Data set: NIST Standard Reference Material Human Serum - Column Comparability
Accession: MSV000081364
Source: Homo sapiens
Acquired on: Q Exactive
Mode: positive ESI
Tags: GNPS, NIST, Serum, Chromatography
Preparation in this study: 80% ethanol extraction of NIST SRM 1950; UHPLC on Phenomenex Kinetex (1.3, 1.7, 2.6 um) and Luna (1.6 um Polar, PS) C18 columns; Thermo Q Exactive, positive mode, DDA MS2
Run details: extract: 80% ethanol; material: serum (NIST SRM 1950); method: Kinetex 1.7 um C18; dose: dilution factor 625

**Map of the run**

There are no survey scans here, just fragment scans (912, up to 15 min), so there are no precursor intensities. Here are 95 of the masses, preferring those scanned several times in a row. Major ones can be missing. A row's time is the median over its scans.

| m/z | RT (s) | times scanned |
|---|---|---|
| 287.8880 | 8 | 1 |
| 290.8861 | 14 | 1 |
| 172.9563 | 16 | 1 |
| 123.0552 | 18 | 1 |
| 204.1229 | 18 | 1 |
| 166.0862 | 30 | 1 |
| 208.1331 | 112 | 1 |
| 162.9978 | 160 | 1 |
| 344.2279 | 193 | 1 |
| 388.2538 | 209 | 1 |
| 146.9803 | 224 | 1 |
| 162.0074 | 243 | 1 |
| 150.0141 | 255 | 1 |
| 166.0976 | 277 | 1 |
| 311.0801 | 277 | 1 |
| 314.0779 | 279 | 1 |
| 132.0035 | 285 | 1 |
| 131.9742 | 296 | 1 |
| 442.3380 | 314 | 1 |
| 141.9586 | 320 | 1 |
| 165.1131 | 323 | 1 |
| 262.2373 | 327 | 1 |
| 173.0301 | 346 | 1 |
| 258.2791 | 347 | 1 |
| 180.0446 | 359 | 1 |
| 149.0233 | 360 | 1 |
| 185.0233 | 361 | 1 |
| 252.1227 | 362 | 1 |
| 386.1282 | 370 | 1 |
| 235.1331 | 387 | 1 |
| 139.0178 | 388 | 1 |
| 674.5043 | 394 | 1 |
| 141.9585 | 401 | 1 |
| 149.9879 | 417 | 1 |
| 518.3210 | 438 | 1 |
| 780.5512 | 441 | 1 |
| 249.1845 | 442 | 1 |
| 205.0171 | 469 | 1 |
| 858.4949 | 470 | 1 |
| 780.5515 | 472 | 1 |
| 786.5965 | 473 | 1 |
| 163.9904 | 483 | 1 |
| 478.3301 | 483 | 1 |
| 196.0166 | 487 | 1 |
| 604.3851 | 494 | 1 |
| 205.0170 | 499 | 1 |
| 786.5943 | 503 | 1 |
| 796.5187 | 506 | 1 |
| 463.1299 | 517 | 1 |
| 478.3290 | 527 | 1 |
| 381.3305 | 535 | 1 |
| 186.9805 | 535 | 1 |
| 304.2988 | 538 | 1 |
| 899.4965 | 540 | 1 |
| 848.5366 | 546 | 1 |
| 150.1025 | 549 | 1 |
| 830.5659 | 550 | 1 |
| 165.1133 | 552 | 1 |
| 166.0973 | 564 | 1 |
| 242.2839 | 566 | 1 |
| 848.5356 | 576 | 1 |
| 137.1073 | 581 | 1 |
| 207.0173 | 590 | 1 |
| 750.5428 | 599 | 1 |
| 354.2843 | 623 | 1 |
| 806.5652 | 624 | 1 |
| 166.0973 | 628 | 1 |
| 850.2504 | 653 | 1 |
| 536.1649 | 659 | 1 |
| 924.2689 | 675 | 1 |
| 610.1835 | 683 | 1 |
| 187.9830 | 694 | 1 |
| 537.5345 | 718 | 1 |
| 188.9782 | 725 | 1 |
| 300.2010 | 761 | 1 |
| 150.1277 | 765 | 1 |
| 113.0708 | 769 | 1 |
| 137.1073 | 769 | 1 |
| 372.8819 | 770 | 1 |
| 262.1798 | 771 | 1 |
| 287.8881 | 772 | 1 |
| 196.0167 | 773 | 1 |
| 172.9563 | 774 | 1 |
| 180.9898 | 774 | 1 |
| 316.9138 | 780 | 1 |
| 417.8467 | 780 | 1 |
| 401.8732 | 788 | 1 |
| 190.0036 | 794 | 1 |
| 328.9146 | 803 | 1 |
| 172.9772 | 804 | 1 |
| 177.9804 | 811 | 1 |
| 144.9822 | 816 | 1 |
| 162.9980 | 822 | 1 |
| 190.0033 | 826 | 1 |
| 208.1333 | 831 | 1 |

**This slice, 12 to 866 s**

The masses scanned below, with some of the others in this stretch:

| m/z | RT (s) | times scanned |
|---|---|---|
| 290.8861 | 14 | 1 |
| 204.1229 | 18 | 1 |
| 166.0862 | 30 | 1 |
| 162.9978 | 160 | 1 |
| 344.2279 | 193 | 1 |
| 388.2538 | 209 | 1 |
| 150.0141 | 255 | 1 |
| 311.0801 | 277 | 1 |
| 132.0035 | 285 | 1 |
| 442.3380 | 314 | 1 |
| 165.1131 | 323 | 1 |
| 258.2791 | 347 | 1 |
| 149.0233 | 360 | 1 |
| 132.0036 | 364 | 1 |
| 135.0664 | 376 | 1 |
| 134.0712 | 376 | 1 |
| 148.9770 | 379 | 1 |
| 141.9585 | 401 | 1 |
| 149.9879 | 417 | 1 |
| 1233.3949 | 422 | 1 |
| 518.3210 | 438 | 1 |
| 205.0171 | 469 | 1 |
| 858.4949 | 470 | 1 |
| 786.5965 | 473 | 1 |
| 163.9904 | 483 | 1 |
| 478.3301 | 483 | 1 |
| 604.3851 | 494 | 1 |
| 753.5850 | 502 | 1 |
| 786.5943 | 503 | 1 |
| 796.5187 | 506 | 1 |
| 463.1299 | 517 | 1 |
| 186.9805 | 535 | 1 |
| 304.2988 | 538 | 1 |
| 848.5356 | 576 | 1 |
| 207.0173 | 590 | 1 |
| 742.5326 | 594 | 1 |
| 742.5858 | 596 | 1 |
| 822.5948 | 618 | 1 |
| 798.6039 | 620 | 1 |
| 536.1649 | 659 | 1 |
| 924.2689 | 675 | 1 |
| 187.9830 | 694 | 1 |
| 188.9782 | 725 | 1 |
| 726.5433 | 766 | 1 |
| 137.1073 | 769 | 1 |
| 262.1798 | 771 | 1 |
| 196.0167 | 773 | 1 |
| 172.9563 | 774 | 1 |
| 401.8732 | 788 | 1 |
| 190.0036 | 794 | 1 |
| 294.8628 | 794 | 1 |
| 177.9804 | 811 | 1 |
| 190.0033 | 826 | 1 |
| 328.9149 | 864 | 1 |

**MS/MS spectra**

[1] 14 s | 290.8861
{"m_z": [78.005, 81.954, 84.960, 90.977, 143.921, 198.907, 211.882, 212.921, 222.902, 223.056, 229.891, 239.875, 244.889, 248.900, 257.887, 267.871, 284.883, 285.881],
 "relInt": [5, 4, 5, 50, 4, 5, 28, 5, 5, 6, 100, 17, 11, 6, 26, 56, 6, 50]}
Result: Reads as inorganic or metal-containing ion.

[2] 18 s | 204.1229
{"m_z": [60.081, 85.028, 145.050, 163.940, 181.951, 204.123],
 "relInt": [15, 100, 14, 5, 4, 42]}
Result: [M]+ of Acetylcarnitine (C9H18NO4); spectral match. OC(=O)CC(C[N+](C)(C)C)OC(C)=O No standard was run, so an isomer is possible. (Lipids and lipid-like molecules > Fatty Acyls).
Peak assignments:
  60.081 C3H10N+ protonated trimethylamine
  85.028 C4H5O2+ acylcarnitine marker
  145.050 C6H9O4+ loss of C3H9N
  204.123 C9H18NO4+ (precursor)

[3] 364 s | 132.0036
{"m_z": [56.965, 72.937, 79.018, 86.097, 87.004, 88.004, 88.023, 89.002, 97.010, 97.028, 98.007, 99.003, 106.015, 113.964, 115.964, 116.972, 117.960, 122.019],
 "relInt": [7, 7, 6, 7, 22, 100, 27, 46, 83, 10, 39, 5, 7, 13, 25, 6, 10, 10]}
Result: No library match. No confident formula.

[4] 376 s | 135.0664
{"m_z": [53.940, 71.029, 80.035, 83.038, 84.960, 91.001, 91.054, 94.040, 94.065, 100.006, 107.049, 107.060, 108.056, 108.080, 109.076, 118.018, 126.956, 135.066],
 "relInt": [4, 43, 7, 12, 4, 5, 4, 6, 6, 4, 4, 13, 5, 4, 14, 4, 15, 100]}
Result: Tentative composition C6H7N4+.

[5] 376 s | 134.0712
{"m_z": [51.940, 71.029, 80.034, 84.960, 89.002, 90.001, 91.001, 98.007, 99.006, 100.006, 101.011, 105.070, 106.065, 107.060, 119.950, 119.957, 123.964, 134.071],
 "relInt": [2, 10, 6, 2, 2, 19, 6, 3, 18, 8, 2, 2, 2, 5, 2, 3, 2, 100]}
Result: The ion is C7H8N3+. A better scan would help confirm this.

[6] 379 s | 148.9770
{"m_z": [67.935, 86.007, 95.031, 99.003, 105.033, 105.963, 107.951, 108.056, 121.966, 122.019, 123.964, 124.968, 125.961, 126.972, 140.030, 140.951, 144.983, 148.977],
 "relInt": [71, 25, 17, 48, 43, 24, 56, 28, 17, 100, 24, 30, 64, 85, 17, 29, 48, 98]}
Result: Reads as inorganic or metal-containing ion.

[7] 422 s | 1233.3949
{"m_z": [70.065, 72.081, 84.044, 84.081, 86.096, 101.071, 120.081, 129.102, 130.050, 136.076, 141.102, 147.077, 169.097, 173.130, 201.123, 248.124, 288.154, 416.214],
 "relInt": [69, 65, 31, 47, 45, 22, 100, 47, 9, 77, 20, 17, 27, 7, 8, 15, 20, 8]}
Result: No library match. No confident formula.

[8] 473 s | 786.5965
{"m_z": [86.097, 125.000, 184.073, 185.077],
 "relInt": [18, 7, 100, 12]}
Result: phosphatidylcholine; PC 36:2; C44H84NO8P; [M+H]+. Only the total of carbons and double bonds is known.
Peak assignments:
  86.097 C5H12N+
  125.000 C2H6O4P+
  184.073 C5H15NO4P+

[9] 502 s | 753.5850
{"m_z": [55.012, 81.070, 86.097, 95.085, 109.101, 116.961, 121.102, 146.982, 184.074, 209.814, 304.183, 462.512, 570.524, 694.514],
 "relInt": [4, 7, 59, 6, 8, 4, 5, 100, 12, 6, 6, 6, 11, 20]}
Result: Lipid SM 36:1;O2 (C41H83N2O6P, [M+Na]+); chains and positions are not fixed.
Peak assignments:
  81.070 C6H9+
  86.097 C5H12N+
  95.085 C7H11+
  109.101 C8H13+
  121.102 C9H13+
  146.982 C2H5NaO4P+
  694.514 C38H74NNaO6P+ loss of C3H9N

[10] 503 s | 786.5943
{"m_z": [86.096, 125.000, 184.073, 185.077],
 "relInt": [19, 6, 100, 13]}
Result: The ion is C44H85NO8P+. Class: Glycerophospholipids.
Peak assignments:
  86.096 C5H12N+
  125.000 C2H6O4P+
  184.073 C5H15NO4P+

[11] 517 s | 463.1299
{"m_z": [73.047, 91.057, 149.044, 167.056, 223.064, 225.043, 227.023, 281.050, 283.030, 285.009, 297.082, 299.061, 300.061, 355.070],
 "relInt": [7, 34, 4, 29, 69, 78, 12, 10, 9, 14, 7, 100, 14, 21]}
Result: [M+H-2H2O]+ of C23H25F3N2O5S; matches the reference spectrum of CC1CN(c2ccc(OC(F)(F)F)cc2)CC(C)N1S(=O)(=O)c1cccc2c1CC(C(=O)O)C2. Stereochemistry is not determined.
Peak assignments:
  91.057 C4H11S+

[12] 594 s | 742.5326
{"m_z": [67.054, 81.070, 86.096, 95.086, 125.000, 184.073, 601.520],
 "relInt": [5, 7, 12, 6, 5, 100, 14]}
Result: The ion is C41H77NO8P+.
Peak assignments:
  67.054 C5H7+
  81.070 C6H9+
  86.096 C5H12N+
  95.086 C7H11+
  125.000 C2H6O4P+
  184.073 C5H15NO4P+
  601.520 C39H69O4+

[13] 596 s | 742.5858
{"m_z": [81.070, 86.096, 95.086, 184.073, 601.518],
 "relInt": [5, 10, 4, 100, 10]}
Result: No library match. No confident formula.

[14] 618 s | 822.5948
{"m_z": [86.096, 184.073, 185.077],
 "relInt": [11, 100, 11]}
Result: Tentative composition C47H85NO8P+.
Peak assignments:
  86.096 C5H12N+
  184.073 C5H15NO4P+

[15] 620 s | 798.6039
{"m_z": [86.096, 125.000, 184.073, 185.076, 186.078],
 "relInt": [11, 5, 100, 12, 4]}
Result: Tentative composition C45H85NO8P+. Class: Glycerophospholipids.
Peak assignments:
  86.096 C5H12N+
  125.000 C2H6O4P+
  184.073 C5H15NO4P+

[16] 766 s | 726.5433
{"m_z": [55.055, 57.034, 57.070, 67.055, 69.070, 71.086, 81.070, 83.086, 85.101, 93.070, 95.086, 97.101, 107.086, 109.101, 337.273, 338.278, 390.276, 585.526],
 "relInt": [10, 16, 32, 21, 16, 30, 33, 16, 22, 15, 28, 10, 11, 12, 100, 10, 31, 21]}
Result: Lipid PE O-36:4 (C41H76NO7P, [M+H]+); chains and positions are not fixed.
Peak assignments:
  55.055 C4H7+
  57.034 C3H5O+
  57.070 C4H9+
  67.055 C5H7+
  69.070 C5H9+
  71.086 C5H11+
  81.070 C6H9+
  83.086 C6H11+
  85.101 C6H13+
  93.070 C7H9+
  95.086 C7H11+
  97.101 C7H13+
  107.086 C8H11+
  109.101 C8H13+
  337.273 C21H37O3+
  390.276 C20H41NO4P+
  585.526 C39H69O3+

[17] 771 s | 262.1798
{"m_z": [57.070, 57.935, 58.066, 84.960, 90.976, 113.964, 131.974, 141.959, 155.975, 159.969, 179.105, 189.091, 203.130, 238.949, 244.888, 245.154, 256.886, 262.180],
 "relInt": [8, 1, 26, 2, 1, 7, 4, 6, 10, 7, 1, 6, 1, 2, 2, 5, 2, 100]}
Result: C16H24NO2+; most likely C16H23NO2 as [M+H]+. No structure assigned.
Peak assignments:
  57.070 C4H9+
  58.066 C3H8N+
  189.091 C12H13O2+ loss of C4H11N
  245.154 C16H21O2+ loss of NH3
  262.180 C16H24NO2+ (precursor)
Possible structures for C16H25NO3 [M+H-H2O]+ (probability):
  Axomadol, COc1cccc(C2(O)CC(O)CCC2CN(C)C)c1 (0.10)
  something else (0.90)

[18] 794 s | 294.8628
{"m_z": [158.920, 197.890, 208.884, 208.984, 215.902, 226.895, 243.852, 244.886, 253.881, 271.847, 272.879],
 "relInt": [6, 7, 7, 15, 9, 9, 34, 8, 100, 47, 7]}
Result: Reads as inorganic or metal-containing ion.

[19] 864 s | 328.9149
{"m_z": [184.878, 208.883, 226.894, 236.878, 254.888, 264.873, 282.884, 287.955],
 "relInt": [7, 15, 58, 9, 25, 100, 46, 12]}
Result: Reads as inorganic or metal-containing ion.

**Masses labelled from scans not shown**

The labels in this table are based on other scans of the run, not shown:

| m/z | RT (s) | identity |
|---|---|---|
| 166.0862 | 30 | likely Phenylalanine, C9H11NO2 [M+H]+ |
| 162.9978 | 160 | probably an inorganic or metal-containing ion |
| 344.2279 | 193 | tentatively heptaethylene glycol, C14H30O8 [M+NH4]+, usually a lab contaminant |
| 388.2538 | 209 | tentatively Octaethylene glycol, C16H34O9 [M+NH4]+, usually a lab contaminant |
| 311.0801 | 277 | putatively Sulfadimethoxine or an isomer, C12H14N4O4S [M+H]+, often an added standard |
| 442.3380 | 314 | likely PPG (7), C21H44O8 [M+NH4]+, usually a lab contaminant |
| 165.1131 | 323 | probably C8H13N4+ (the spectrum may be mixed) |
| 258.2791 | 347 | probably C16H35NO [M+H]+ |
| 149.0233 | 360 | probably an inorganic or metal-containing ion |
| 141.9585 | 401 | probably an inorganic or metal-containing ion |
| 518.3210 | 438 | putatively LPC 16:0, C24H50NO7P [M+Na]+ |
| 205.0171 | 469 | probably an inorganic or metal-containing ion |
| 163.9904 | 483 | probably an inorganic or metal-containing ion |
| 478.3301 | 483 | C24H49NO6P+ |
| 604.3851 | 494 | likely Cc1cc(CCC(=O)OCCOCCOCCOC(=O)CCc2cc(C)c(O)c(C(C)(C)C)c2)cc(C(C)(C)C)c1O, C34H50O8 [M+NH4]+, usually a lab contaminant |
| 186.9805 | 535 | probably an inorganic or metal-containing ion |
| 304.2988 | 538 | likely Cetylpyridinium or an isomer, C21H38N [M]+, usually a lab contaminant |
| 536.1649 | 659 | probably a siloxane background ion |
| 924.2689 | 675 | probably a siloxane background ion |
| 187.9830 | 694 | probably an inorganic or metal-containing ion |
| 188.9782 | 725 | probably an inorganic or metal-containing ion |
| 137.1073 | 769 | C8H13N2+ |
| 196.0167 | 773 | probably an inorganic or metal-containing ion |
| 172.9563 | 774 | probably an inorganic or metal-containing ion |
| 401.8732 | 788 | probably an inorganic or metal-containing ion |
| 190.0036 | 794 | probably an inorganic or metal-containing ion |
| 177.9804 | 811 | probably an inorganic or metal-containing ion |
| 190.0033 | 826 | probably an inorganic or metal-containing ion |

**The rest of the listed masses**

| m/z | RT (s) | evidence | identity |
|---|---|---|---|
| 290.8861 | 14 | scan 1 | probably an inorganic or metal-containing ion |
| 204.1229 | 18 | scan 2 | putatively Acetylcarnitine, C9H18NO4 [M]+ |
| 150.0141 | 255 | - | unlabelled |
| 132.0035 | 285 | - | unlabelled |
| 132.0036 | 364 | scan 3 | unlabelled |
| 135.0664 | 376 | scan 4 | tentatively C6H7N4+ |
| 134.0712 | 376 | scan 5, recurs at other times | probably C7H8N3+ (perhaps background, or a peak's tail) |
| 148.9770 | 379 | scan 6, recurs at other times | probably an inorganic or metal-containing ion (perhaps background, or a peak's tail) |
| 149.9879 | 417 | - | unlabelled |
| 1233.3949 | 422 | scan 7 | unlabelled |
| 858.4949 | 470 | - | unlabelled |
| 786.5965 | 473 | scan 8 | PC 36:2, C44H84NO8P [M+H]+ |
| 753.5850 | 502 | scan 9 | SM 36:1;O2, C41H83N2O6P [M+Na]+ |
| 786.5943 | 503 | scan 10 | C44H85NO8P+ |
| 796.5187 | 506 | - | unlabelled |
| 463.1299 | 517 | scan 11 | putatively CC1CN(c2ccc(OC(F)(F)F)cc2)CC(C)N1S(=O)(=O)c1cccc2c1CC(C(=O)O)C2, C23H25F3N2O5S [M+H-2H2O]+ |
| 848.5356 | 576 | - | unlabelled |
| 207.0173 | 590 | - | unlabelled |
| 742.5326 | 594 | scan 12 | C41H77NO8P+ |
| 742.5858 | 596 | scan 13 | unlabelled |
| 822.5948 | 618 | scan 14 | tentatively C47H85NO8P+ |
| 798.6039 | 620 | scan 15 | tentatively C45H85NO8P+ |
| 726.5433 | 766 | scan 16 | PE O-36:4, C41H76NO7P [M+H]+ |
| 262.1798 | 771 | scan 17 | probably C16H23NO2 [M+H]+ |
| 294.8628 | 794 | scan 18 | probably an inorganic or metal-containing ion |
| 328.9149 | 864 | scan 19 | probably an inorganic or metal-containing ion |